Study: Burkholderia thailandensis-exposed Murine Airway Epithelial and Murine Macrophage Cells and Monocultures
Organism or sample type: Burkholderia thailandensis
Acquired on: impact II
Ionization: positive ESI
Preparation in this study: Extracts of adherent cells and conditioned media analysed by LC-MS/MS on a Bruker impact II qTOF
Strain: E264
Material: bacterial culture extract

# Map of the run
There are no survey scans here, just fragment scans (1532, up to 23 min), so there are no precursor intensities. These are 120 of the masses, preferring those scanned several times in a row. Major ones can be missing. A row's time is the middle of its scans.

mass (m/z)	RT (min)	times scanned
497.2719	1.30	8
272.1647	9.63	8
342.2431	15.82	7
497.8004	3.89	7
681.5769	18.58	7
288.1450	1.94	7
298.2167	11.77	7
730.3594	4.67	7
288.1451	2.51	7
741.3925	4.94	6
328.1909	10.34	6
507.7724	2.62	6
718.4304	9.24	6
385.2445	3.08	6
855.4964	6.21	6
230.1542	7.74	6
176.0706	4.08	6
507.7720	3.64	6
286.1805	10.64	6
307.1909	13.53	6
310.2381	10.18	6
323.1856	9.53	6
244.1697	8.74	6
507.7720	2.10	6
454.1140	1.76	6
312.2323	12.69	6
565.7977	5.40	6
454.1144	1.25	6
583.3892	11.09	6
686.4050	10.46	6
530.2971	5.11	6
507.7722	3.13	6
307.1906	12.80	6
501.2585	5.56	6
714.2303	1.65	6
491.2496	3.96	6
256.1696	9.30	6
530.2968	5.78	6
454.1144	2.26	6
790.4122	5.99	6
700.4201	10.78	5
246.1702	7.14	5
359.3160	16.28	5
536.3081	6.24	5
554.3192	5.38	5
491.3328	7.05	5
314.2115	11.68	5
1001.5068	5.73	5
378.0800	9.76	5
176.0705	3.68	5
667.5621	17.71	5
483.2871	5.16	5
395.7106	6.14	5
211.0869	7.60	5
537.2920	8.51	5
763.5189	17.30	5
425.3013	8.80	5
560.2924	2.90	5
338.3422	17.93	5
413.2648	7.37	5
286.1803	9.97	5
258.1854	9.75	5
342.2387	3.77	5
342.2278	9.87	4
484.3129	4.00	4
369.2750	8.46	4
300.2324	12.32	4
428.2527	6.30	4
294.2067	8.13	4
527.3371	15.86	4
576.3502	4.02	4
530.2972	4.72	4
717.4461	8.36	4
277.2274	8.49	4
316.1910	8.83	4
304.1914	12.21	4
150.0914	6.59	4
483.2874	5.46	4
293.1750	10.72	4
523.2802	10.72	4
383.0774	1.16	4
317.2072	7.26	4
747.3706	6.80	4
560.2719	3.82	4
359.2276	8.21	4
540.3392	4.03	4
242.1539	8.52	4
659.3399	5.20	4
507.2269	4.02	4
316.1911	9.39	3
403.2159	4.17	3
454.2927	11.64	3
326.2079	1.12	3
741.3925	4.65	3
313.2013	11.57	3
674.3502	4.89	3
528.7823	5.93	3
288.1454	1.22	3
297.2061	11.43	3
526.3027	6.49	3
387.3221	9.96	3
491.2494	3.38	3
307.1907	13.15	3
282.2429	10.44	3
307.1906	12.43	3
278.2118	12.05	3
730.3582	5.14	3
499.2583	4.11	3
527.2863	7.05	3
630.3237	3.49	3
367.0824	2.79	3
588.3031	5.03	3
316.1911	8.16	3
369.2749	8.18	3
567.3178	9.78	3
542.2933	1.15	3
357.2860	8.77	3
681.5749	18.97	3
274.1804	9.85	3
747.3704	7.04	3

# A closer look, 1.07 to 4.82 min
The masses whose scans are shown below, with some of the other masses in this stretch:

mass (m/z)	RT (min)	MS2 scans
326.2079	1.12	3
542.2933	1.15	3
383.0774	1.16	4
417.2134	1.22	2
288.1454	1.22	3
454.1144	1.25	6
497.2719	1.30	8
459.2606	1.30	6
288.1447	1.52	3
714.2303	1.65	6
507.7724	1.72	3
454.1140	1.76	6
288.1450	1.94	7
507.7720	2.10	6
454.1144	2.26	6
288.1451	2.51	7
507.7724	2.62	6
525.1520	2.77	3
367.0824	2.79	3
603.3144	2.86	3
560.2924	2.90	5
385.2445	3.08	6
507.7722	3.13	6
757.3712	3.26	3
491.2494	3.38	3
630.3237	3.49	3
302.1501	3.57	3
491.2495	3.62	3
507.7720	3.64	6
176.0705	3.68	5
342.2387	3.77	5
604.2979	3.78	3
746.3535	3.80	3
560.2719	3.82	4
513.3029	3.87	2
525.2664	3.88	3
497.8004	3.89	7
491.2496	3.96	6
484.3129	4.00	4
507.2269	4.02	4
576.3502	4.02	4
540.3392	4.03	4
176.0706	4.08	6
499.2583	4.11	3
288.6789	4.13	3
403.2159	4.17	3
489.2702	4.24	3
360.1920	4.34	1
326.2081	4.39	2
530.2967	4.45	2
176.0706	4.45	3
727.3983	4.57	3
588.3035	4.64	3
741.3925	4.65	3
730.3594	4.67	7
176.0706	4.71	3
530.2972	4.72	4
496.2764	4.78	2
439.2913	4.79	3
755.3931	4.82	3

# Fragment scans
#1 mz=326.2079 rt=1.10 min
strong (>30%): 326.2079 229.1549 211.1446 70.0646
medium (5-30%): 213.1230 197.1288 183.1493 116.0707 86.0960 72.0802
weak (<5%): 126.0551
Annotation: C16H28N3O4+; most likely C16H27N3O4 as [M+H]+. No structure assigned.
Peaks: 70.0646 = C4H8N+ | 72.0802 = C4H10N+ | 86.0960 = C5H12N+ | 116.0707 = C5H10NO2+ | 183.1493 = C10H19N2O+ (C6H9NO3 lost) | 197.1288 = C10H17N2O2+ (C6H11NO2 lost) | 211.1446 = C11H19N2O2+ (C5H9NO2 lost) | 213.1230 = C10H17N2O3+ (C6H11NO lost) | 229.1549 = C11H21N2O3+ (C5H7NO lost) | 326.2079 = C16H28N3O4+ precursor
Possible structures for C16H27N3O4 [M+H]+ (probability): Pro-Ile-Pro, CCC(C)C(NC(=O)C1CCCN1)C(=O)N1CCCC1C(=O)O, p=0.13 | Ile-Pro-Pro, CCC(C)C(N)C(=O)N1CCCC1C(=O)N1CCCC1C(=O)O, p=0.08 | Pro-Leu-Pro, CC(C)CC(NC(=O)C1CCCN1)C(=O)N1CCCC1C(=O)O, p=0.07 | none of these, p=0.72

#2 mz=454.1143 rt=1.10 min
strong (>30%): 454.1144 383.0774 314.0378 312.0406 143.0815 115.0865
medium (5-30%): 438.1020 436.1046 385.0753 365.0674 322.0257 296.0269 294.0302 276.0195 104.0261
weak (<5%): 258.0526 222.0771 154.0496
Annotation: C17H26Cl2N3O7+; most likely C17H25Cl2N3O7 as [M+H]+. No structure assigned.
Peaks: 104.0261 = C4H7ClN+ | 115.0865 = C5H11N2O+ | 143.0815 = C6H11N2O2+ | 154.0496 = C7H8NO3+ | 258.0526 = C11H13ClNO4+ (C6H13ClN2O3 lost) | 276.0195 = C11H12Cl2NO3+ (C6H14N2O4 lost) | 294.0302 = C11H14Cl2NO4+ (C6H12N2O3 lost) | 312.0406 = C11H16Cl2NO5+ (C6H10N2O2 lost) | 365.0674 = C14H19Cl2N2O5+ (C3H7NO2 lost) | 383.0774 = C14H21Cl2N2O6+ (C3H5NO lost) | 436.1046 = C17H24Cl2N3O6+ (H2O lost) | 454.1144 = C17H26Cl2N3O7+ precursor
Possible structures for C17H25Cl2N3O7 [M+H]+ (probability): CC(N)C(=O)NC(C)C(=O)NC1C2C(=C(O)OC1(C)C(Cl)Cl)C(=O)CC(O)C2O (in silico), p=0.09 | CC(N)C(=O)CC(NC1C2C(C(=O)CC(O)C2O)C(=O)OC1(C)C(Cl)Cl)C(N)=O, p=0.08 | none of these, p=0.83

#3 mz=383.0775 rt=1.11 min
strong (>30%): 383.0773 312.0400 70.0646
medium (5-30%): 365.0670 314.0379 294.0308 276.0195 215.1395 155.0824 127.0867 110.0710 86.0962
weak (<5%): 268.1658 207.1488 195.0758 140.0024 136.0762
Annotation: C14H21Cl2N2O6+; most likely C14H20Cl2N2O6 as [M+H]+. No structure assigned. Class: Benzopyrans.
Peaks: 70.0646 = C4H8N+ | 86.0962 = C5H12N+ | 127.0867 = C6H11N2O+ | 136.0762 = C8H10NO+ | 140.0024 = C4H8Cl2N+ | 155.0824 = C7H11N2O2+ | 195.0758 = C9H11N2O3+ (C5H10Cl2O3 lost) | 207.1488 = C12H19N2O+ (C2H2Cl2O5 lost) | 215.1395 = C10H19N2O3+ (C4H2Cl2O3 lost) | 276.0195 = C11H12Cl2NO3+ (C3H9NO3 lost) | 312.0400 = C11H16Cl2NO5+ (C3H5NO lost) | 365.0670 = C14H19Cl2N2O5+ (H2O lost) | 383.0773 = C14H21Cl2N2O6+ precursor
Possible structures for C14H20Cl2N2O6 [M+H]+ (probability): Bactobolin, CC(N)C(=O)NC1C2C(=C(O)CC(O)C2O)C(=O)OC1(C)C(Cl)Cl, p=0.32 | none of these, p=0.68

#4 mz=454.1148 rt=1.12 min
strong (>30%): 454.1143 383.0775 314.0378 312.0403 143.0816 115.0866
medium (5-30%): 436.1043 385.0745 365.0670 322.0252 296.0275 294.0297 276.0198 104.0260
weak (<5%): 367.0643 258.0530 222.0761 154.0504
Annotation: C17H26Cl2N3O7+; most likely C17H25Cl2N3O7 as [M+H]+. No structure assigned.
Peaks: 104.0260 = C4H7ClN+ | 115.0866 = C5H11N2O+ | 143.0816 = C6H11N2O2+ | 154.0504 = C7H8NO3+ | 276.0198 = C11H12Cl2NO3+ (C6H14N2O4 lost) | 294.0297 = C11H14Cl2NO4+ (C6H12N2O3 lost) | 296.0275 = C8H11ClN3O7+ (C9H15Cl lost) | 312.0403 = C11H16Cl2NO5+ (C6H10N2O2 lost) | 322.0252 = C12H14Cl2NO5+ (C5H12N2O2 lost) | 365.0670 = C14H19Cl2N2O5+ (C3H7NO2 lost) | 383.0775 = C14H21Cl2N2O6+ (C3H5NO lost) | 436.1043 = C17H24Cl2N3O6+ (H2O lost) | 454.1143 = C17H26Cl2N3O7+ precursor
Possible structures for C17H25Cl2N3O7 [M+H]+ (probability): CC(N)C(=O)NC(C)C(=O)NC1C2C(=C(O)OC1(C)C(Cl)Cl)C(=O)CC(O)C2O (in silico), p=0.09 | CC(N)C(=O)CC(NC1C2C(C(=O)CC(O)C2O)C(=O)OC1(C)C(Cl)Cl)C(N)=O, p=0.08 | none of these, p=0.83

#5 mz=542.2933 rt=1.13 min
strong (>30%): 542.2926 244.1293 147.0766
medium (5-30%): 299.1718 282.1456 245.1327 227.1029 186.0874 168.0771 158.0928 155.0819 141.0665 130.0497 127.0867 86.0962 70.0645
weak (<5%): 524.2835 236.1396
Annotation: C23H40N7O8+; most likely C23H39N7O8 as [M+H]+. No structure assigned. Class: Polypeptides.
Peaks: 70.0645 = C4H8N+ | 86.0962 = C5H12N+ | 127.0867 = C6H11N2O+ | 130.0497 = C5H8NO3+ | 141.0665 = C6H9N2O2+ | 147.0766 = C5H11N2O3+ | 155.0819 = C7H11N2O2+ | 158.0928 = C6H12N3O2+ | 168.0771 = C7H10N3O2+ | 186.0874 = C7H12N3O3+ | 227.1029 = C10H15N2O4+ | 236.1396 = C12H18N3O2+ | 244.1293 = C10H18N3O4+ | 299.1718 = C13H23N4O4+ | 542.2926 = C23H40N7O8+ precursor
Possible structures for C23H39N7O8 [M+H]+ (probability): CC(C)CC(NC(=O)CNC(=O)C(N)CCC(N)=O)C(=O)N1CCCC1C(=O)NC(CCC(N)=O)C(=O)O (in silico), p=0.10 | CCC(C)C(NC(=O)CNC(=O)C(N)CCC(N)=O)C(=O)N1CCCC1C(=O)NC(CCC(N)=O)C(=O)O (in silico), p=0.03 | none of these, p=0.87

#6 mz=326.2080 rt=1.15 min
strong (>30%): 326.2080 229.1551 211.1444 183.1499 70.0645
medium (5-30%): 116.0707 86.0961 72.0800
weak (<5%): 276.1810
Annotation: C16H28N3O4+; most likely C16H27N3O4 as [M+H]+. No structure assigned.
Peaks: 70.0645 = C4H8N+ | 72.0800 = C4H10N+ | 86.0961 = C5H12N+ | 116.0707 = C5H10NO2+ | 183.1499 = C10H19N2O+ (C6H9NO3 lost) | 211.1444 = C11H19N2O2+ (C5H9NO2 lost) | 229.1551 = C11H21N2O3+ (C5H7NO lost) | 326.2080 = C16H28N3O4+ precursor
Possible structures for C16H27N3O4 [M+H]+ (probability): Pro-Ile-Pro, CCC(C)C(NC(=O)C1CCCN1)C(=O)N1CCCC1C(=O)O, p=0.13 | Ile-Pro-Pro, CCC(C)C(N)C(=O)N1CCCC1C(=O)N1CCCC1C(=O)O, p=0.08 | Pro-Leu-Pro, CC(C)CC(NC(=O)C1CCCN1)C(=O)N1CCCC1C(=O)O, p=0.07 | none of these, p=0.72

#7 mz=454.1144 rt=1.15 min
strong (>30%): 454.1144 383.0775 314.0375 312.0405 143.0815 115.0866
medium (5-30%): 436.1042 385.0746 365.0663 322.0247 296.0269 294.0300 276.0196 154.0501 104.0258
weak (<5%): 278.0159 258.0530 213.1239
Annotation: C17H26Cl2N3O7+; most likely C17H25Cl2N3O7 as [M+H]+. No structure assigned.
Peaks: 104.0258 = C4H7ClN+ | 115.0866 = C5H11N2O+ | 143.0815 = C6H11N2O2+ | 154.0501 = C7H8NO3+ | 213.1239 = C10H17N2O3+ | 258.0530 = C11H13ClNO4+ (C6H13ClN2O3 lost) | 276.0196 = C11H12Cl2NO3+ (C6H14N2O4 lost) | 294.0300 = C11H14Cl2NO4+ (C6H12N2O3 lost) | 312.0405 = C11H16Cl2NO5+ (C6H10N2O2 lost) | 322.0247 = C12H14Cl2NO5+ (C5H12N2O2 lost) | 365.0663 = C14H19Cl2N2O5+ (C3H7NO2 lost) | 383.0775 = C14H21Cl2N2O6+ (C3H5NO lost) | 436.1042 = C17H24Cl2N3O6+ (H2O lost) | 454.1144 = C17H26Cl2N3O7+ precursor
Possible structures for C17H25Cl2N3O7 [M+H]+ (probability): CC(N)C(=O)NC(C)C(=O)NC1C2C(=C(O)OC1(C)C(Cl)Cl)C(=O)CC(O)C2O (in silico), p=0.09 | CC(N)C(=O)CC(NC1C2C(C(=O)CC(O)C2O)C(=O)OC1(C)C(Cl)Cl)C(N)=O, p=0.08 | none of these, p=0.83

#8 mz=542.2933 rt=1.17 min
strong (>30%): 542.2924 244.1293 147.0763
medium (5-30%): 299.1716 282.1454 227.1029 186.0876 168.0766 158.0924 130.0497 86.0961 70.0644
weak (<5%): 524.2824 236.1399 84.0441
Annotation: C23H40N7O8+; most likely C23H39N7O8 as [M+H]+. No structure assigned. Class: Polypeptides.
Peaks: 70.0644 = C4H8N+ | 86.0961 = C5H12N+ | 130.0497 = C5H8NO3+ | 147.0763 = C5H11N2O3+ | 158.0924 = C6H12N3O2+ | 168.0766 = C7H10N3O2+ | 186.0876 = C7H12N3O3+ | 227.1029 = C10H15N2O4+ | 236.1399 = C12H18N3O2+ | 244.1293 = C10H18N3O4+ | 299.1716 = C13H23N4O4+ | 542.2924 = C23H40N7O8+ precursor
Possible structures for C23H39N7O8 [M+H]+ (probability): CC(C)CC(NC(=O)CNC(=O)C(N)CCC(N)=O)C(=O)N1CCCC1C(=O)NC(CCC(N)=O)C(=O)O (in silico), p=0.10 | CCC(C)C(NC(=O)CNC(=O)C(N)CCC(N)=O)C(=O)N1CCCC1C(=O)NC(CCC(N)=O)C(=O)O (in silico), p=0.03 | none of these, p=0.87

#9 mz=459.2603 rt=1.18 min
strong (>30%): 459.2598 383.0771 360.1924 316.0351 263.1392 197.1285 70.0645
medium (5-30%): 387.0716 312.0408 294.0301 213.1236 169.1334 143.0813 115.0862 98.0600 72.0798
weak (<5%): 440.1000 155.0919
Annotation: C24H35N4O5+; most likely C24H34N4O5 as [M+H]+. No structure assigned. Class: Polypeptides.
Peaks: 70.0645 = C4H8N+ | 98.0600 = C5H8NO+ | 115.0862 = C5H11N2O+ | 143.0813 = C6H11N2O2+ | 169.1334 = C9H17N2O+ | 197.1285 = C10H17N2O2+ | 213.1236 = C10H17N2O3+ | 263.1392 = C14H19N2O3+ (C10H16N2O2 lost) | 360.1924 = C19H26N3O4+ (C5H9NO lost) | 459.2598 = C24H35N4O5+ precursor
Possible structures for C24H34N4O5 [M+H]+ (probability): CC(C)C(N)C(=O)N1CCCC1C(=O)N1CCCC1C(=O)NC(Cc1ccccc1)C(=O)O (in silico), p=0.19 | none of these, p=0.81

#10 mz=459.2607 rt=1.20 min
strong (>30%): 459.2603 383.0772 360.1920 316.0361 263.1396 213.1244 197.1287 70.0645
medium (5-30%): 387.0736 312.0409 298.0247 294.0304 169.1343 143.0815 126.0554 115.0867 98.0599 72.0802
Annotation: C24H35N4O5+; most likely C24H34N4O5 as [M+H]+. No structure assigned. Class: Polypeptides.
Peaks: 70.0645 = C4H8N+ | 72.0802 = C4H10N+ | 98.0599 = C5H8NO+ | 115.0867 = C5H11N2O+ | 126.0554 = C6H8NO2+ | 143.0815 = C6H11N2O2+ | 169.1343 = C9H17N2O+ | 197.1287 = C10H17N2O2+ | 263.1396 = C14H19N2O3+ (C10H16N2O2 lost) | 360.1920 = C19H26N3O4+ (C5H9NO lost) | 459.2603 = C24H35N4O5+ precursor
Possible structures for C24H34N4O5 [M+H]+ (probability): CC(C)C(N)C(=O)N1CCCC1C(=O)N1CCCC1C(=O)NC(Cc1ccccc1)C(=O)O (in silico), p=0.19 | none of these, p=0.81

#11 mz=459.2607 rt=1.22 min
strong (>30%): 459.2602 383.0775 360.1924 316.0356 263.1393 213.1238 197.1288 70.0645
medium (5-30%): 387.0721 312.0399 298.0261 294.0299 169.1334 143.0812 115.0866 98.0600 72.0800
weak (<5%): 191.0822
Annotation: C24H35N4O5+; most likely C24H34N4O5 as [M+H]+. No structure assigned. Class: Polypeptides.
Peaks: 70.0645 = C4H8N+ | 72.0800 = C4H10N+ | 98.0600 = C5H8NO+ | 115.0866 = C5H11N2O+ | 143.0812 = C6H11N2O2+ | 169.1334 = C9H17N2O+ | 191.0822 = C10H11N2O2+ | 197.1288 = C10H17N2O2+ | 213.1238 = C10H17N2O3+ | 263.1393 = C14H19N2O3+ (C10H16N2O2 lost) | 360.1924 = C19H26N3O4+ (C5H9NO lost) | 459.2602 = C24H35N4O5+ precursor
Possible structures for C24H34N4O5 [M+H]+ (probability): CC(C)C(N)C(=O)N1CCCC1C(=O)N1CCCC1C(=O)NC(Cc1ccccc1)C(=O)O (in silico), p=0.19 | none of these, p=0.81

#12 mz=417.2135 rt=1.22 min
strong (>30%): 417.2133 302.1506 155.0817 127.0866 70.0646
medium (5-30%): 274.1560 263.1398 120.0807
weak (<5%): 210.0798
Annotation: C21H29N4O5+; most likely C21H28N4O5 as [M+H]+. No structure assigned. Class: Polypeptides.
Peaks: 70.0646 = C4H8N+ | 120.0807 = C8H10N+ | 127.0866 = C6H11N2O+ | 155.0817 = C7H11N2O2+ | 263.1398 = C14H19N2O3+ (C7H10N2O2 lost) | 274.1560 = C17H22O3+• | 302.1506 = C16H20N3O3+ (C5H9NO2 lost) | 417.2133 = C21H29N4O5+ precursor
Possible structures for C21H28N4O5 [M+H]+ (probability): NCC(=O)N1CCCC1C(=O)NC(Cc1ccccc1)C(=O)N1CCCC1C(=O)O (in silico), p=0.21 | none of these, p=0.79

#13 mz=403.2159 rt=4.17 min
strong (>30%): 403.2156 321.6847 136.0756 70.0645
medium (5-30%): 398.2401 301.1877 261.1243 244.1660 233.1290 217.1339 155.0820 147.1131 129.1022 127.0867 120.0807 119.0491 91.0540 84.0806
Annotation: Small ions: 147.1131 C6H15N2O2+, 136.0756 C8H10NO+, 129.1022 C6H13N2O+, 127.0867 C6H11N2O+, 120.0807 C8H10N+, 91.0540 C7H7+, 84.0806 C5H10N+. Possible markers: 136.0756 (tyrosine immonium).

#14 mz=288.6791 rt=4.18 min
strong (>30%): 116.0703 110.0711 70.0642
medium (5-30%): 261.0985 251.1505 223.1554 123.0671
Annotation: Unknown.

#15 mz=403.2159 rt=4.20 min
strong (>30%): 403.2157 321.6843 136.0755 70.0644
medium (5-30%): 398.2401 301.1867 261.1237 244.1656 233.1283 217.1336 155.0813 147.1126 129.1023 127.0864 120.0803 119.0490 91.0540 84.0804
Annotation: Small ions: 155.0813 C7H11N2O2+, 147.1126 C6H15N2O2+, 136.0755 C8H10NO+, 129.1023 C6H13N2O+, 127.0864 C6H11N2O+, 91.0540 C7H7+, 84.0804 C5H10N+. Possible markers: 136.0755 (tyrosine immonium), 91.0540 (benzyl or tropylium).

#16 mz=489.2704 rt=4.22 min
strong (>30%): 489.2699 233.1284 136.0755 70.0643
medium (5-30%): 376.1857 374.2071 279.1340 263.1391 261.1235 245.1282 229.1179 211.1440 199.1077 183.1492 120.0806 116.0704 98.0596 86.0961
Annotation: [M+H]+ of C25H36N4O6; a weak lead is CC(C)CC(N)C(=O)N1CCCC1C(=O)NC(Cc1ccc(O)cc1)C(=O)N1CCCC1C(=O)O or something close to it. Class: Polypeptides.
Peaks: 70.0643 = C4H8N+ | 86.0961 = C5H12N+ | 98.0596 = C5H8NO+ | 116.0704 = C5H10NO2+ | 120.0806 = C8H10N+ | 136.0755 = C8H10NO+ | 183.1492 = C10H19N2O+ | 199.1077 = C9H15N2O3+ | 211.1440 = C11H19N2O2+ | 229.1179 = C10H17N2O4+ | 233.1284 = C13H17N2O2+ | 245.1282 = C14H17N2O2+ | 261.1235 = C14H17N2O3+ | 263.1391 = C14H19N2O3+ | 279.1340 = C14H19N2O4+ | 374.2071 = C20H28N3O4+ (C5H9NO2 lost) | 376.1857 = C19H26N3O5+ (C6H11NO lost) | 489.2699 = C25H37N4O6+ precursor
Possible structures for C25H36N4O6 [M+H]+ (probability): CC(C)CC(N)C(=O)N1CCCC1C(=O)NC(Cc1ccc(O)cc1)C(=O)N1CCCC1C(=O)O, p=0.11 | none of these, p=0.89

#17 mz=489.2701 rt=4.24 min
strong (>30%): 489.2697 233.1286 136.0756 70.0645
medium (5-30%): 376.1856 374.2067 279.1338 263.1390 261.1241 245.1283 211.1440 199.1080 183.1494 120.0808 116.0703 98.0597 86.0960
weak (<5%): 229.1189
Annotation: [M+H]+ of C25H36N4O6; a weak lead is CC(C)CC(N)C(=O)N1CCCC1C(=O)NC(Cc1ccc(O)cc1)C(=O)N1CCCC1C(=O)O or something close to it. Class: Polypeptides.
Peaks: 70.0645 = C4H8N+ | 86.0960 = C5H12N+ | 98.0597 = C5H8NO+ | 116.0703 = C5H10NO2+ | 120.0808 = C8H10N+ | 136.0756 = C8H10NO+ | 183.1494 = C10H19N2O+ | 199.1080 = C9H15N2O3+ | 211.1440 = C11H19N2O2+ | 229.1189 = C10H17N2O4+ | 233.1286 = C13H17N2O2+ | 245.1283 = C14H17N2O2+ | 261.1241 = C14H17N2O3+ | 263.1390 = C14H19N2O3+ | 279.1338 = C14H19N2O4+ | 374.2067 = C20H28N3O4+ (C5H9NO2 lost) | 489.2697 = C25H37N4O6+ precursor
Possible structures for C25H36N4O6 [M+H]+ (probability): CC(C)CC(N)C(=O)N1CCCC1C(=O)NC(Cc1ccc(O)cc1)C(=O)N1CCCC1C(=O)O, p=0.11 | none of these, p=0.89

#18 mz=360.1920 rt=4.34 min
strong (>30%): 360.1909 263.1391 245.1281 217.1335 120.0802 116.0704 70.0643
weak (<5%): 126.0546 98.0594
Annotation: [M+H]+ of C19H25N3O4; probably Phe-Pro-Pro, NC(Cc1ccccc1)C(=O)N1CCCC1C(=O)N1CCCC1C(=O)O or a near isomer. Class: Polypeptides.
Peaks: 70.0643 = C4H8N+ | 98.0594 = C5H8NO+ | 116.0704 = C5H10NO2+ | 120.0802 = C8H10N+ | 217.1335 = C13H17N2O+ (C6H9NO3 lost) | 245.1281 = C14H17N2O2+ (C5H9NO2 lost) | 263.1391 = C14H19N2O3+ (C5H7NO lost) | 360.1909 = C19H26N3O4+ precursor

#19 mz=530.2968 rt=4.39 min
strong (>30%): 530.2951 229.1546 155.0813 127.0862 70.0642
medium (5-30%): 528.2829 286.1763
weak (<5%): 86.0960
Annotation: [M+H]+ of C27H39N5O6; a weak lead is CCC(C)C(NC(=O)C1CCCN1C(=O)C(Cc1ccccc1)NC(=O)C1CCCN1C(=O)CN)C(=O)O or something close to it. Class: Polypeptides.
Peaks: 70.0642 = C4H8N+ | 86.0960 = C5H12N+ | 127.0862 = C6H11N2O+ | 155.0813 = C7H11N2O2+ | 229.1546 = C11H21N2O3+ | 286.1763 = C13H24N3O4+ | 530.2951 = C27H40N5O6+ precursor

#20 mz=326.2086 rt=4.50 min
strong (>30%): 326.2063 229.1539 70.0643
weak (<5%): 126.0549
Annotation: [M+H]+ of C16H27N3O4; a weak lead is Pro-Pro-Ile, CCC(C)C(NC(=O)C1CCCN1C(=O)C1CCCN1)C(=O)O or something close to it. Class: Polypeptides.
Peaks: 70.0643 = C4H8N+ | 126.0549 = C6H8NO2+ | 229.1539 = C11H21N2O3+ (C5H7NO lost) | 326.2063 = C16H28N3O4+ precursor
Possible structures for C16H27N3O4 [M+H]+ (probability): Pro-Pro-Ile, CCC(C)C(NC(=O)C1CCCN1C(=O)C1CCCN1)C(=O)O, p=0.10 | Pro-Pro-Leu, CC(C)CC(NC(=O)C1CCCN1C(=O)C1CCCN1)C(=O)O, p=0.08 | none of these, p=0.82

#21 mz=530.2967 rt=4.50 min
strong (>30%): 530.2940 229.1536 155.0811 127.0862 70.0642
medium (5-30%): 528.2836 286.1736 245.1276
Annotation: Small ions: 155.0811 C7H11N2O2+, 127.0862 C6H11N2O+.

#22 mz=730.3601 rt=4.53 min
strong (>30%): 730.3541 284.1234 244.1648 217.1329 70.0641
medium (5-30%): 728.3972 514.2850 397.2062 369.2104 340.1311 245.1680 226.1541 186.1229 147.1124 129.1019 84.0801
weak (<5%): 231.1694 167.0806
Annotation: Small ions: 147.1124 C6H15N2O2+, 129.1019 C6H13N2O+.

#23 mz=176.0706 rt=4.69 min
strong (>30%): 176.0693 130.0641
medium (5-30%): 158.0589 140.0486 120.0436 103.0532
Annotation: Composition C10H10NO2+; not identified further. This scan alone may not settle the call.

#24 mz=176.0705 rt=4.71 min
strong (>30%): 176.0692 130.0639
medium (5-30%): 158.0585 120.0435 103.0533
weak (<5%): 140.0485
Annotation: Composition C10H10NO2+; not identified further. This scan alone may not settle the call.

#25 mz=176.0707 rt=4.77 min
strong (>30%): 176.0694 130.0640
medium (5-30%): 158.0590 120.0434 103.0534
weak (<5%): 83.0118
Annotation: Composition C10H10NO2+; not identified further. This scan alone may not settle the call.

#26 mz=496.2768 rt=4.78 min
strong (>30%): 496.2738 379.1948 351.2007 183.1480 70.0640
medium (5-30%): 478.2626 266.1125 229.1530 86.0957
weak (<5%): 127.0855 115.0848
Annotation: C23H38N5O7+; most likely C23H37N5O7 as [M+H]+. No structure assigned.

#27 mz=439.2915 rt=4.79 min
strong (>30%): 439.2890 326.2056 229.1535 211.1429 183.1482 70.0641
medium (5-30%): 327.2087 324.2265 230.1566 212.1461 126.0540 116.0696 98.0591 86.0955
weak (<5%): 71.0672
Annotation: Tentative composition C22H39N4O5+. The call may need more than this one scan.

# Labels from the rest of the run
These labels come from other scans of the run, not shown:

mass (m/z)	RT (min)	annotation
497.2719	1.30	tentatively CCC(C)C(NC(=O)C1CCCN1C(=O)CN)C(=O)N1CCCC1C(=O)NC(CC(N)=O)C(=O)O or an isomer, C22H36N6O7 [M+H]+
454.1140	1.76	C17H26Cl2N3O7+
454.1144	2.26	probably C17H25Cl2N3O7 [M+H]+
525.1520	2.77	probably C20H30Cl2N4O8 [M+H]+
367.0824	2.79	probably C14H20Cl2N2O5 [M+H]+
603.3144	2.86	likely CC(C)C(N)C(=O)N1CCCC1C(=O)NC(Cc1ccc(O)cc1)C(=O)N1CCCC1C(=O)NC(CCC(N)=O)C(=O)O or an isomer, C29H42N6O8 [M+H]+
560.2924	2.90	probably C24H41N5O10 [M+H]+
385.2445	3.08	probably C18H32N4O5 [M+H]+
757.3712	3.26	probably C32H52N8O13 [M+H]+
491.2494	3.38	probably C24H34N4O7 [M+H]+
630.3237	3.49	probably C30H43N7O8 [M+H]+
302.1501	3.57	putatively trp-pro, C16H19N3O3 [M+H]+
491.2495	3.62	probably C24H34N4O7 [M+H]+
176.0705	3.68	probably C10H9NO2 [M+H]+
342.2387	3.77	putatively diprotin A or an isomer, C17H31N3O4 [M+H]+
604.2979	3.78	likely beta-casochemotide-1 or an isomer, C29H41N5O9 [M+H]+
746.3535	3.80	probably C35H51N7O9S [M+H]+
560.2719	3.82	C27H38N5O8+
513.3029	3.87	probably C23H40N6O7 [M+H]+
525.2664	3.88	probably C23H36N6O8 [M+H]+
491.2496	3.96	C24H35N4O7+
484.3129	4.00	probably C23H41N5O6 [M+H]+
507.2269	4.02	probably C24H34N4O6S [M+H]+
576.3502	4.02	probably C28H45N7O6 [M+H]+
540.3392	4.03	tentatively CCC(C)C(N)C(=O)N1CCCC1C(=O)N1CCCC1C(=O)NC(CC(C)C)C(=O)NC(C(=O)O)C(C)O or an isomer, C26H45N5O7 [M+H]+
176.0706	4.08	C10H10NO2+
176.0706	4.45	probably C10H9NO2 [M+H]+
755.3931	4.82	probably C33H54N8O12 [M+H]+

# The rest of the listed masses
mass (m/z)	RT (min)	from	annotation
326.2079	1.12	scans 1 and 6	probably C16H27N3O4 [M+H]+
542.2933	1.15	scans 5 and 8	probably C23H39N7O8 [M+H]+
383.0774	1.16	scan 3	probably C14H20Cl2N2O6 [M+H]+
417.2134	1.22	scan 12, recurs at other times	probably C21H28N4O5 [M+H]+ (perhaps background, or a peak's tail)
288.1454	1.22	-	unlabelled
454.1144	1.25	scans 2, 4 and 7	probably C17H25Cl2N3O7 [M+H]+
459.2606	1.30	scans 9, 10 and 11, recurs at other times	probably C24H34N4O5 [M+H]+ (perhaps background, or a peak's tail)
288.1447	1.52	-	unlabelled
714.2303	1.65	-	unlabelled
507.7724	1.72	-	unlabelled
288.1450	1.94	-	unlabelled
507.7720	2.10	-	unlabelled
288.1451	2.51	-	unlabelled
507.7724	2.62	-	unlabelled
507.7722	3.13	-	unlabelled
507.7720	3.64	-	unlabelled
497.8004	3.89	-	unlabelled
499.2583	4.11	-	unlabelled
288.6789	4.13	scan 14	unlabelled
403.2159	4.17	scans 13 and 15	unlabelled
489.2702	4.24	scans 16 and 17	tentatively CC(C)CC(N)C(=O)N1CCCC1C(=O)NC(Cc1ccc(O)cc1)C(=O)N1CCCC1C(=O)O or an isomer, C25H36N4O6 [M+H]+
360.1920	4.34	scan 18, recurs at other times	likely Phe-Pro-Pro or an isomer, C19H25N3O4 [M+H]+ (perhaps background, or a peak's tail)
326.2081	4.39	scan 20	tentatively Pro-Pro-Ile or an isomer, C16H27N3O4 [M+H]+
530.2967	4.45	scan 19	tentatively CCC(C)C(NC(=O)C1CCCN1C(=O)C(Cc1ccccc1)NC(=O)C1CCCN1C(=O)CN)C(=O)O or an isomer, C27H39N5O6 [M+H]+
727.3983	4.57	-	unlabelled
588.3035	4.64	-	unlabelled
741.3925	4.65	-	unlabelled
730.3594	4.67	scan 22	unlabelled
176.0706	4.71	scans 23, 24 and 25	probably C10H10NO2+
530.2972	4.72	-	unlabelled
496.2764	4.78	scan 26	probably C23H37N5O7 [M+H]+
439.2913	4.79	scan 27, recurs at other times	tentatively C22H39N4O5+ (perhaps background, or a peak's tail)